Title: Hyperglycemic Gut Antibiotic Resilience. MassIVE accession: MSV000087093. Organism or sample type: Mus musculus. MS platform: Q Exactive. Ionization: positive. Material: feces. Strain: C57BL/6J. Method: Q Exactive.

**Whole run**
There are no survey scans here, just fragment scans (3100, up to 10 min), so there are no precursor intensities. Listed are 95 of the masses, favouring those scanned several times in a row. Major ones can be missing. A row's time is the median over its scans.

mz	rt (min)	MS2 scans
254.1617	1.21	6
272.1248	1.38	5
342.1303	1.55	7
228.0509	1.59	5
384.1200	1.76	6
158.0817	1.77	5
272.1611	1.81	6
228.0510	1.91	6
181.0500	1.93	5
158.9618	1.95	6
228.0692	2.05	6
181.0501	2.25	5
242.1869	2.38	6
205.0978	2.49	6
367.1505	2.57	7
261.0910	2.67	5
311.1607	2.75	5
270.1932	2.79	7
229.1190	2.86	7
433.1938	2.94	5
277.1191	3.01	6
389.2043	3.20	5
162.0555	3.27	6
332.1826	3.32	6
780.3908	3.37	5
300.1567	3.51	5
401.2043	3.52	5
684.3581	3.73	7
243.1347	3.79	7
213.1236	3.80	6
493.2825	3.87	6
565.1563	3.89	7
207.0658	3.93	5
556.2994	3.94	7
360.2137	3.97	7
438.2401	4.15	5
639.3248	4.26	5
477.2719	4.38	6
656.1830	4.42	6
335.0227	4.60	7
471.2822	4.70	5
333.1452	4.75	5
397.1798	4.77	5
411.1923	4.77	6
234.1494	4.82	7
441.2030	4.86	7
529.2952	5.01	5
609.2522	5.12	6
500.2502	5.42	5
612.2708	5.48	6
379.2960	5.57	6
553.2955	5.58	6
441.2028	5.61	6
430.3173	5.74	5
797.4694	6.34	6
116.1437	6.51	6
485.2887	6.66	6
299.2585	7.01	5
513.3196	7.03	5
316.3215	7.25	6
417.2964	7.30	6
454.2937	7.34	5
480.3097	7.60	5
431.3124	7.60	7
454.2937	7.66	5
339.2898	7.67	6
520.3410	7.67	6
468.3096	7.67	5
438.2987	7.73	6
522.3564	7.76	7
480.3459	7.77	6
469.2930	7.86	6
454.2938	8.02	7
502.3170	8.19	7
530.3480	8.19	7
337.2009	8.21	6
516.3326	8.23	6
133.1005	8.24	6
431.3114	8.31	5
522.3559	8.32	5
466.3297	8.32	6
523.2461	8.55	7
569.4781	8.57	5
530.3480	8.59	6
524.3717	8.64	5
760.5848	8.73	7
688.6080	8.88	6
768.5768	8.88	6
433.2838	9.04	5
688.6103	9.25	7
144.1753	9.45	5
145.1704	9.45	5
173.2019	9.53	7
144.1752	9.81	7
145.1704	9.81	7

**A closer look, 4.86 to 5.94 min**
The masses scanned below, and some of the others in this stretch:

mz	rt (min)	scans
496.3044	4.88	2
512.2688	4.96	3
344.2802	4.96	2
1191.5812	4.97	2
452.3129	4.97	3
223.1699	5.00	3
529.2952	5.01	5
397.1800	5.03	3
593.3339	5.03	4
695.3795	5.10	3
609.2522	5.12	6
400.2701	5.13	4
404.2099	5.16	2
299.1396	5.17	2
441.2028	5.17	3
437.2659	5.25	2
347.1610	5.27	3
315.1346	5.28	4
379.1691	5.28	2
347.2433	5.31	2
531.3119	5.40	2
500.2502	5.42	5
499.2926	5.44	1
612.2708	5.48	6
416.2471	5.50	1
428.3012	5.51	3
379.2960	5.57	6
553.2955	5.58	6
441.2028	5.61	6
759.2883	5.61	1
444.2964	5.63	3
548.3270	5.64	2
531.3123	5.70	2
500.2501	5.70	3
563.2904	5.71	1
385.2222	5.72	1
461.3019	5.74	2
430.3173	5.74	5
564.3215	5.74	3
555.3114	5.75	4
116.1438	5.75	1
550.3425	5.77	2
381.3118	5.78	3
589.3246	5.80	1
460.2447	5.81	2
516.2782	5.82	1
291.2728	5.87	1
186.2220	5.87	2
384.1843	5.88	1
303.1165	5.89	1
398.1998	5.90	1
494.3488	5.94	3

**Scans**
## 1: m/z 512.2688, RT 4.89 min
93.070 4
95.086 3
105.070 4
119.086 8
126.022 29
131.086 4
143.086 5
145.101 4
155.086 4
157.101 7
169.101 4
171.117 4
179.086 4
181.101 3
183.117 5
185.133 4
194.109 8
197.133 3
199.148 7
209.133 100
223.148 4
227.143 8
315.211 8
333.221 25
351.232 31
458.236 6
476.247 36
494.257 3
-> The ion is C26H42NO7S+. Likely class: Steroids and steroid derivatives.
Peak formulas, by exact mass: m/z 119.086 C9H11+; m/z 126.022 C2H8NO3S+; m/z 143.086 C11H11+; m/z 157.101 C12H13+; m/z 169.101 C13H13+; m/z 171.117 C13H15+; m/z 183.117 C14H15+; m/z 185.133 C14H17+; m/z 199.148 C15H19+; m/z 209.133 C16H17+; m/z 227.143 C16H19O+; m/z 315.211 C24H27+; m/z 333.221 C24H29O+; m/z 351.232 C24H31O2+; m/z 458.236 C26H36NO4S+ (loss of 3 H2O); m/z 476.247 C26H38NO5S+ (loss of 2 H2O)

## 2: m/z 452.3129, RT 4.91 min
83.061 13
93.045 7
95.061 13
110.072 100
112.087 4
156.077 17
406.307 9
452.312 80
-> Likely formula C24H41N3O5 ([M+H]+, ion C24H42N3O5+). Likely class: Carboxylic acids and derivatives.
Peak formulas, by exact mass: m/z 83.061 C4H7N2+; m/z 93.045 C5H5N2+; m/z 95.061 C5H7N2+; m/z 110.072 C5H8N3+; m/z 112.087 C5H10N3+; m/z 156.077 C6H10N3O2+; m/z 406.307 C23H40N3O3+ (loss of CH2O2); m/z 452.312 C24H42N3O5+ precursor
Structure candidates for C24H41N3O5 [M+H]+, most likely first: 0.09 O=C(O)CCCCCCCCCCCCCCCCC(=O)NC(Cc1cnc[nH]1)C(=O)O (in silico); 0.05 O=C(CCCCCCCC1OC1CCCCCCCCO)NC(Cc1cnc[nH]1)C(=O)O (in silico); 0.86 other

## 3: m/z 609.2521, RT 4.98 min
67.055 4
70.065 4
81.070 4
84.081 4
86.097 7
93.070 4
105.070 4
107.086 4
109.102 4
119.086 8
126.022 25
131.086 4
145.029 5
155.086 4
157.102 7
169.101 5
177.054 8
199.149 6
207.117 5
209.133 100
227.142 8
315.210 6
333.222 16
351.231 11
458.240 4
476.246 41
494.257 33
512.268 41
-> Best ion formula, uncertain: C26H45N2O10S2+. Likely class: Steroids and steroid derivatives.
Peak formulas, by exact mass: m/z 67.055 C5H7+; m/z 70.065 C4H8N+; m/z 86.097 C5H12N+; m/z 93.070 C7H9+; m/z 107.086 C8H11+; m/z 119.086 C9H11+; m/z 126.022 C2H8NO3S+; m/z 145.029 C9H5O2+; m/z 155.086 C12H11+; m/z 157.102 C12H13+; m/z 169.101 C13H13+; m/z 177.054 C10H9O3+; m/z 199.149 C15H19+; m/z 227.142 C16H19O+; m/z 476.246 C23H40O8S+•; m/z 512.268 C26H42NO7S+ (loss of H3NO3S)
Structure candidates for C26H41NO10S2 [M+NH4]+, most likely first: 0.11 CC(CCC(=O)NCCS(=O)(=O)O)C1CCC2C3C(=O)CC4CC(=O)CCC4(C)C3CC(OS(=O)(=O)O)C12C (in silico); 0.04 CC(CCC(=O)NCCS(=O)(=O)O)C1CCC2C3C(OS(=O)(=O)O)CC4=CC(=O)CCC4(C)C3CC(O)C12C (in silico); 0.85 other

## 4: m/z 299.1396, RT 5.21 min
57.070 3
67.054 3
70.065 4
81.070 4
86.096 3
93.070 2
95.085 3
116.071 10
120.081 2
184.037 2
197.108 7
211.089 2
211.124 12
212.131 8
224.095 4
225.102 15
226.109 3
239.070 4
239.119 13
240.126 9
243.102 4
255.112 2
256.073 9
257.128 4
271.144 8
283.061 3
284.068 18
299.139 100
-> Best ion formula, uncertain: C17H19N2O3+.
Peak formulas, by exact mass: m/z 57.070 C4H9+; m/z 67.054 C5H7+; m/z 70.065 C4H8N+; m/z 81.070 C6H9+; m/z 86.096 C5H12N+; m/z 93.070 C7H9+; m/z 95.085 C7H11+; m/z 116.071 C5H10NO2+; m/z 120.081 C8H10N+; m/z 197.108 C13H13N2+; m/z 211.124 C14H15N2+ (loss of C3H4O3); m/z 212.131 C14H16N2+•; m/z 224.095 C14H12N2O+•; m/z 225.102 C14H13N2O+ (loss of C3H6O2); m/z 226.109 C14H14N2O+•; m/z 239.070 C15H11O3+ (loss of C2H8N2); m/z 239.119 C15H15N2O+ (loss of C2H4O2); m/z 240.126 C15H16N2O+•; m/z 243.102 C15H15O3+ (loss of C2H4N2); m/z 257.128 C15H17N2O2+ (loss of C2H2O); m/z 271.144 C16H19N2O2+ (loss of CO); m/z 299.139 C17H19N2O3+ precursor

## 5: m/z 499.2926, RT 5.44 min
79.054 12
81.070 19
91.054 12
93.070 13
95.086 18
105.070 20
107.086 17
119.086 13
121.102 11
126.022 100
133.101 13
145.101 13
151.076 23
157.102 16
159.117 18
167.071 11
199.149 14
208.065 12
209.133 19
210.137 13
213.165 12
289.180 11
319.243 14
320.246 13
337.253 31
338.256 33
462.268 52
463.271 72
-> Mass differences fit 2 H2O to 463.271. By mass alone: 167.071 C9H11O3+, 159.117 C12H15+, 157.102 C12H13+, 145.101 C11H13+, 133.101 C10H13+, 121.102 C9H13+, 119.086 C9H11+, 107.086 C8H11+, 105.070 C8H9+, 95.086 C7H11+, 93.070 C7H9+, 91.054 C7H7+, 81.070 C6H9+, 79.054 C6H7+. No confident formula. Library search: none.

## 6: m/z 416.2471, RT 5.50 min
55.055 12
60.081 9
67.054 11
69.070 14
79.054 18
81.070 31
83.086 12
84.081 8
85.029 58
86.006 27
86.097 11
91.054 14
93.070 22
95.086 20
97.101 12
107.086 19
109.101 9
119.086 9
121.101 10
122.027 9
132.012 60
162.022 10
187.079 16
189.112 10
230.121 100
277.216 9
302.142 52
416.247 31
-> Candidate ion formulas, none certain: C21H38NO5S+ 0.85. The first would be C21H37NO5S as [M+H]+. Under C21H38NO5S+: peaks explained: 302.142 C14H24NO4S+, 277.216 C18H29O2+, 230.121 C11H20NO2S+, 189.112 C9H17O4+, 187.079 C9H15O2S+, 162.022 C5H8NO3S+, 132.012 C4H6NO2S+, 122.027 C3H8NO2S+, 121.101 C9H13+, 119.086 C9H11+, 109.101 C8H13+, 107.086 C8H11+, 97.101 C7H13+, 95.086 C7H11+, 93.070 C7H9+, 91.054 C7H7+, 86.097 C5H12N+, 86.006 C3H4NS+, 85.029 C4H5O2+, 84.081 C5H10N+, 83.086 C6H11+, 81.070 C6H9+, 79.054 C6H7+, 69.070 C5H9+, 67.054 C5H7+, 60.081 C3H10N+, 55.055 C4H7+. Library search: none.

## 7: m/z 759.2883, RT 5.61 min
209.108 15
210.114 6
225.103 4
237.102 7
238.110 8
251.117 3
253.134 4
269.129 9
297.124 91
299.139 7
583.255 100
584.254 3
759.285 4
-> Mass differences fit C6H8O6 to 583.255. Candidate ion formulas, none certain: C42H44N2NaO10+ 0.21. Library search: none.

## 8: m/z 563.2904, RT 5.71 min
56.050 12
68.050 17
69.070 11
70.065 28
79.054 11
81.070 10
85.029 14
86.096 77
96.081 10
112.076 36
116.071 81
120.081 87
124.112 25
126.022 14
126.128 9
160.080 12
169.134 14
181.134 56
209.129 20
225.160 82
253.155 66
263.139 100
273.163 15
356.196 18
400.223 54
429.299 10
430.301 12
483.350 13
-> Likely formula C28H42N4O6S ([M+H]+, ion C28H43N4O6S+).
Peak formulas, by exact mass: m/z 56.050 C3H6N+; m/z 68.050 C4H6N+; m/z 69.070 C5H9+; m/z 70.065 C4H8N+; m/z 79.054 C6H7+; m/z 81.070 C6H9+; m/z 85.029 C4H5O2+; m/z 86.096 C5H12N+; m/z 96.081 C6H10N+; m/z 112.076 C6H10NO+; m/z 116.071 C5H10NO2+; m/z 120.081 C8H10N+; m/z 124.112 C8H14N+; m/z 126.022 C2H8NO3S+; m/z 126.128 C8H16N+; m/z 160.080 C7H14NOS+; m/z 169.134 C9H17N2O+; m/z 181.134 C10H17N2O+; m/z 209.129 C11H17N2O2+; m/z 225.160 C12H21N2O2+; m/z 253.155 C13H21N2O3+; m/z 263.139 C14H19N2O3+; m/z 356.196 C20H26N3O3+; m/z 400.223 C22H30N3O4+; m/z 430.301 C26H42N2OS+•

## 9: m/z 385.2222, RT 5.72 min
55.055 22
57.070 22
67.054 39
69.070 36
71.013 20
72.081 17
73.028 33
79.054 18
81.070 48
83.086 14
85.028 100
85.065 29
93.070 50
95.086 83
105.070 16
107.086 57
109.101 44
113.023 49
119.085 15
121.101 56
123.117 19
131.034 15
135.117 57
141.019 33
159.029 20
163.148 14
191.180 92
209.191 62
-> Mass differences fit C6H8O6 to 209.191. By mass alone: 163.148 C12H19+, 141.019 C6H5O4+, 135.117 C10H15+, 123.117 C9H15+, 121.101 C9H13+, 119.085 C9H11+, 113.023 C5H5O3+, 109.101 C8H13+, 107.086 C8H11+, 105.070 C8H9+, 95.086 C7H11+, 93.070 C7H9+, 85.065 C5H9O+, 85.028 C4H5O2+, 83.086 C6H11+, 81.070 C6H9+, 79.054 C6H7+, 73.028 C3H5O2+, 72.081 C4H10N+, 71.013 C3H3O2+, 69.070 C5H9+, 67.054 C5H7+, 57.070 C4H9+, 55.055 C4H7+. No confident formula. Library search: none.

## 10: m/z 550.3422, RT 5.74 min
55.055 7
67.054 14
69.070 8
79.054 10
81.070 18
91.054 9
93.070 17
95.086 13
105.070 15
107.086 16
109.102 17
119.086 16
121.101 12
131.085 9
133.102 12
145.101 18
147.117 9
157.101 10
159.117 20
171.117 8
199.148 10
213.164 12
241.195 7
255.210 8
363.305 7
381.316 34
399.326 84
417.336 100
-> The ion is C27H52NO8S+. Likely class: Steroids and steroid derivatives. A better scan would help confirm this.
Peak formulas, by exact mass: m/z 55.055 C4H7+; m/z 67.054 C5H7+; m/z 69.070 C5H9+; m/z 79.054 C6H7+; m/z 81.070 C6H9+; m/z 91.054 C7H7+; m/z 93.070 C7H9+; m/z 95.086 C7H11+; m/z 105.070 C8H9+; m/z 107.086 C8H11+; m/z 109.102 C8H13+; m/z 119.086 C9H11+; m/z 121.101 C9H13+; m/z 131.085 C10H11+; m/z 133.102 C10H13+; m/z 145.101 C11H13+; m/z 147.117 C11H15+; m/z 157.101 C12H13+; m/z 159.117 C12H15+; m/z 171.117 C13H15+; m/z 199.148 C15H19+; m/z 213.164 C16H21+; m/z 241.195 C18H25+; m/z 255.210 C19H27+

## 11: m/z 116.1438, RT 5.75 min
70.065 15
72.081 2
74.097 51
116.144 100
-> Likely formula C7H17N ([M+H]+, ion C7H18N+). Likely class: Organonitrogen compounds.
Peak formulas, by exact mass: m/z 72.081 C4H10N+ (loss of C3H8); m/z 74.097 C4H12N+ (loss of C3H6); m/z 116.144 C7H18N+ precursor
Structure candidates for C7H17N [M+H]+, most likely first: 0.17 Butylisopropylamine, CCCCNC(C)C; 0.03 methanidyl(dipropyl)azanium, [CH2-][NH+](CCC)CCC; 0.80 other

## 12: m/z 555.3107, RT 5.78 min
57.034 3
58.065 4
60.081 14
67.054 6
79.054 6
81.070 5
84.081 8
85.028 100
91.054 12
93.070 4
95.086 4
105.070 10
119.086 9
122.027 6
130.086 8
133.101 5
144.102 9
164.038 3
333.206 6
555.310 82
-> By mass alone: 144.102 C7H14NO2+, 133.101 C10H13+, 130.086 C6H12NO2+, 119.086 C9H11+, 105.070 C8H9+, 91.054 C7H7+, 85.028 C4H5O2+, 84.081 C5H10N+, 81.070 C6H9+, 79.054 C6H7+, 67.054 C5H7+, 60.081 C3H10N+. Commonly read as 85.028 (the acylcarnitine marker), though other structures fit. Candidate ion formulas, none certain: C28H47N2O7S+ 0.47. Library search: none.

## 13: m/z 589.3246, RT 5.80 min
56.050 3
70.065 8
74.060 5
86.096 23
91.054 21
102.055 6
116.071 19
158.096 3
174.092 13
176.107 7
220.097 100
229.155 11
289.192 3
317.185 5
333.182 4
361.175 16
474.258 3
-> Best ion formula, uncertain: C30H45N4O8+.
Peak formulas, by exact mass: m/z 70.065 C4H8N+; m/z 74.060 C3H8NO+; m/z 86.096 C5H12N+; m/z 91.054 C7H7+; m/z 102.055 C4H8NO2+; m/z 116.071 C5H10NO2+; m/z 174.092 C11H12NO+; m/z 176.107 C11H14NO+; m/z 220.097 C12H14NO3+; m/z 229.155 C11H21N2O3+; m/z 361.175 C19H25N2O5+

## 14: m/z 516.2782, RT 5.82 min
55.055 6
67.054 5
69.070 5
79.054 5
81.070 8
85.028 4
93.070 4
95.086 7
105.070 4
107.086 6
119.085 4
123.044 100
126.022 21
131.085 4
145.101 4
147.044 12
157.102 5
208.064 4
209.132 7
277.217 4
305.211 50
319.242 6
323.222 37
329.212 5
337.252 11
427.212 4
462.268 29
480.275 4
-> Likely formula C25H38O10 ([M+NH4]+, ion C25H42NO10+).
Peak formulas, by exact mass: m/z 55.055 C4H7+; m/z 67.054 C5H7+; m/z 69.070 C5H9+; m/z 79.054 C6H7+; m/z 81.070 C6H9+; m/z 85.028 C4H5O2+; m/z 93.070 C7H9+; m/z 95.086 C7H11+; m/z 107.086 C8H11+; m/z 119.085 C9H11+; m/z 123.044 C7H7O2+; m/z 147.044 C9H7O2+; m/z 157.102 C12H13+; m/z 209.132 C16H17+; m/z 277.217 C18H29O2+; m/z 305.211 C19H29O3+; m/z 319.242 C24H31+; m/z 323.222 C19H31O4+; m/z 337.252 C24H33O+; m/z 427.212 C25H31O6+

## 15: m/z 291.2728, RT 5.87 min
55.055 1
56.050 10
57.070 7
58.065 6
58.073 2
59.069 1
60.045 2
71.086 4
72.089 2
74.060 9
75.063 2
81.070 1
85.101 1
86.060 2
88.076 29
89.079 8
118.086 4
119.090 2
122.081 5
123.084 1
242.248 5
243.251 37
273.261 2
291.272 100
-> Likely formula C16H35NO3 ([M+H]+, ion C16H36NO3+). Likely class: Organonitrogen compounds. What was isolated is the M+1 isotope of that ion.

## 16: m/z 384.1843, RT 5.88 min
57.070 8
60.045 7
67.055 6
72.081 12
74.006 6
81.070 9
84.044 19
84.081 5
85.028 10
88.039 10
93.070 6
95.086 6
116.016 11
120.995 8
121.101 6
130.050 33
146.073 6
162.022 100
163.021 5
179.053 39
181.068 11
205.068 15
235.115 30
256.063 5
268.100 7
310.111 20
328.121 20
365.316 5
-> Likely formula C19H29NO5S ([M+H]+, ion C19H30NO5S+). Likely class: Carboxylic acids and derivatives.
Peak formulas, by exact mass: m/z 57.070 C4H9+; m/z 60.045 C2H6NO+; m/z 67.055 C5H7+; m/z 72.081 C4H10N+; m/z 74.006 C2H4NS+; m/z 81.070 C6H9+; m/z 84.044 C4H6NO+; m/z 84.081 C5H10N+; m/z 85.028 C4H5O2+; m/z 88.039 C3H6NO2+; m/z 93.070 C7H9+; m/z 95.086 C7H11+; m/z 116.016 C4H6NOS+; m/z 120.995 C3H5O3S+; m/z 121.101 C9H13+; m/z 130.050 C5H8NO3+; m/z 162.022 C5H8NO3S+; m/z 163.021 C9H7OS+; m/z 179.053 C10H11OS+; m/z 181.068 C10H13OS+; m/z 205.068 C12H13OS+; m/z 235.115 C14H19OS+; m/z 256.063 C11H14NO4S+; m/z 268.100 C13H18NO3S+; m/z 310.111 C15H20NO4S+ (loss of C4H10O); m/z 328.121 C15H22NO5S+ (loss of C4H8)

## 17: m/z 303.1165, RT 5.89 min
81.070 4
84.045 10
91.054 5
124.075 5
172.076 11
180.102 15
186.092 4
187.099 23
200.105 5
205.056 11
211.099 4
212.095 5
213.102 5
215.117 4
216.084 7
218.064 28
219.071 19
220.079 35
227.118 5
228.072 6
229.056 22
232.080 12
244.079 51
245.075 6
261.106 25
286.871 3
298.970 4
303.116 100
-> Best ion formula, uncertain: C16H19N2O2S+.
Peak formulas, by exact mass: m/z 81.070 C6H9+; m/z 84.045 C4H6NO+; m/z 91.054 C7H7+; m/z 124.075 C7H10NO+; m/z 172.076 C11H10NO+; m/z 180.102 C10H14NO2+; m/z 186.092 C12H12NO+; m/z 187.099 C12H13NO+•; m/z 205.056 C11H11NOS+•; m/z 213.102 C13H13N2O+ (loss of C3H6OS); m/z 215.117 C13H15N2O+ (loss of C3H4OS); m/z 216.084 C13H14NS+ (loss of C3H5NO2); m/z 218.064 C12H12NOS+ (loss of C4H7NO); m/z 219.071 C12H13NOS+•; m/z 220.079 C12H14NOS+ (loss of C4H5NO); m/z 227.118 C14H15N2O+ (loss of C2H4OS); m/z 228.072 C13H12N2S+•; m/z 229.056 C13H11NOS+•; m/z 232.080 C13H14NOS+ (loss of C3H5NO); m/z 244.079 C14H14NOS+ (loss of C2H5NO); m/z 245.075 C13H13N2OS+ (loss of C3H6O); m/z 261.106 C14H17N2OS+ (loss of C2H2O); m/z 303.116 C16H19N2O2S+ precursor

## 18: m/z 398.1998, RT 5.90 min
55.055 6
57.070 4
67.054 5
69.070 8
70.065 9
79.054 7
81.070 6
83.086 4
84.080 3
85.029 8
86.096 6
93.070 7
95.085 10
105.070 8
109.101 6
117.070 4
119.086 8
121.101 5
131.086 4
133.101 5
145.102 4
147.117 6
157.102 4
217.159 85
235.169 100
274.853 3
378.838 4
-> Best ion formula, uncertain: C20H32NO5S+.
Peak formulas, by exact mass: m/z 55.055 C4H7+; m/z 57.070 C4H9+; m/z 67.054 C5H7+; m/z 69.070 C5H9+; m/z 70.065 C4H8N+; m/z 79.054 C6H7+; m/z 81.070 C6H9+; m/z 83.086 C6H11+; m/z 85.029 C4H5O2+; m/z 86.096 C5H12N+; m/z 93.070 C7H9+; m/z 95.085 C7H11+; m/z 105.070 C8H9+; m/z 109.101 C8H13+; m/z 119.086 C9H11+; m/z 121.101 C9H13+; m/z 131.086 C10H11+; m/z 133.101 C10H13+; m/z 147.117 C11H15+; m/z 217.159 C15H21O+; m/z 235.169 C15H23O2+

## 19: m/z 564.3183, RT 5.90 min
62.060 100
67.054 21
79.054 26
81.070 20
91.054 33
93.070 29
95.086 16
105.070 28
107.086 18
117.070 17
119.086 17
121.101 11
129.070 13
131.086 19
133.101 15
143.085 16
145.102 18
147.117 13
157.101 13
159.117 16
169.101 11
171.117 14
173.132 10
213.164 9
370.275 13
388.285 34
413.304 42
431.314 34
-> Best ion formula, uncertain: C27H50NO9S+. A better scan would help confirm this.
Peak formulas, by exact mass: m/z 67.054 C5H7+; m/z 79.054 C6H7+; m/z 81.070 C6H9+; m/z 91.054 C7H7+; m/z 93.070 C7H9+; m/z 95.086 C7H11+; m/z 105.070 C8H9+; m/z 107.086 C8H11+; m/z 117.070 C9H9+; m/z 119.086 C9H11+; m/z 121.101 C9H13+; m/z 129.070 C10H9+; m/z 131.086 C10H11+; m/z 133.101 C10H13+; m/z 143.085 C11H11+; m/z 145.102 C11H13+; m/z 147.117 C11H15+; m/z 157.101 C12H13+; m/z 159.117 C12H15+; m/z 169.101 C13H13+; m/z 171.117 C13H15+; m/z 173.132 C13H17+; m/z 213.164 C16H21+; m/z 370.275 C24H36NO2+; m/z 388.285 C24H38NO3+

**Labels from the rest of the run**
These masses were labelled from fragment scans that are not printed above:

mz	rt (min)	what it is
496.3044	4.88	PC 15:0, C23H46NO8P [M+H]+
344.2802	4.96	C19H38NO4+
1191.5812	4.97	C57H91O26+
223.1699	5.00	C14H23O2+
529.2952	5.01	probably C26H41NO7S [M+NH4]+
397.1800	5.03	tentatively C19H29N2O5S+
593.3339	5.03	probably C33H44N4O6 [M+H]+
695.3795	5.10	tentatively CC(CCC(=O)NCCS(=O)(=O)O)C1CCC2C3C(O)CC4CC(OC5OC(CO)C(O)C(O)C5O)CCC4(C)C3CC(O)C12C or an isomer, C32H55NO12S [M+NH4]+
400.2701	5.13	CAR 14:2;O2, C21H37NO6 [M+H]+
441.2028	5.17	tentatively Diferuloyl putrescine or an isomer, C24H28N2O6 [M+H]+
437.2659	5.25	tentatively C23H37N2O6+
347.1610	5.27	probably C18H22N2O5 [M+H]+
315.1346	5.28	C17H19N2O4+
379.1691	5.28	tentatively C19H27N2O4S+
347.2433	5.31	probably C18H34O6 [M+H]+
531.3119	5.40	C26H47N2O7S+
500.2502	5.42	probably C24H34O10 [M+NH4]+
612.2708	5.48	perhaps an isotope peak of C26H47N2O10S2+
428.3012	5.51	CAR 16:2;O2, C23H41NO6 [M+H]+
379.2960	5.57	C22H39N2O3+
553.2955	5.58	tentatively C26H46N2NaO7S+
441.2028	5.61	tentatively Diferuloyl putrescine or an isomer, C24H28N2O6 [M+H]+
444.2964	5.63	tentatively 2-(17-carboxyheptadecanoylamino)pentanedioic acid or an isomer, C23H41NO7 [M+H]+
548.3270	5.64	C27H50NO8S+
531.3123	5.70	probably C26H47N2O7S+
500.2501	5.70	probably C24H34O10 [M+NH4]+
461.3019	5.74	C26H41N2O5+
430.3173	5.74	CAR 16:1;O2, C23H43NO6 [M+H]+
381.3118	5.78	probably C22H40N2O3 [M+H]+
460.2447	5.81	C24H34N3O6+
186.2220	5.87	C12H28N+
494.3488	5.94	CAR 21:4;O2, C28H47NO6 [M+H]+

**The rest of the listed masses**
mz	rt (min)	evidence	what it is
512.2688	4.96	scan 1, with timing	probably [M+H]+ of the molecule that gives 529.2952 (C26H41NO7S)
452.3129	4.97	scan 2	probably C24H41N3O5 [M+H]+
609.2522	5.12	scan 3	tentatively C26H45N2O10S2+
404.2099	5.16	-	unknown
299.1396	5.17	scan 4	tentatively C17H19N2O3+
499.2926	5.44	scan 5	unknown
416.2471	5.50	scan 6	unknown
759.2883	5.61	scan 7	unknown
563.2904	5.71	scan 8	probably C28H42N4O6S [M+H]+
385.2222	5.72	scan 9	unknown
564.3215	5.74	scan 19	tentatively C27H50NO9S+
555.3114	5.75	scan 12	unknown
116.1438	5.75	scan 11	probably C7H17N [M+H]+
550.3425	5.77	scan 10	probably C27H52NO8S+
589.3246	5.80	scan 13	tentatively C30H45N4O8+
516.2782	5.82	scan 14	probably C25H38O10 [M+NH4]+
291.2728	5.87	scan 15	perhaps an isotope peak of C16H36NO3+
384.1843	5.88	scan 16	probably C19H29NO5S [M+H]+
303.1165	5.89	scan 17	tentatively C16H19N2O2S+
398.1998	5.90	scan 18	tentatively C20H32NO5S+

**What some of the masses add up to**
- At 5.01 min, 2 masses probably come from one molecule, C26H41NO7S: 529.2952 [M+NH4]+ and 512.2688 [M+H]+.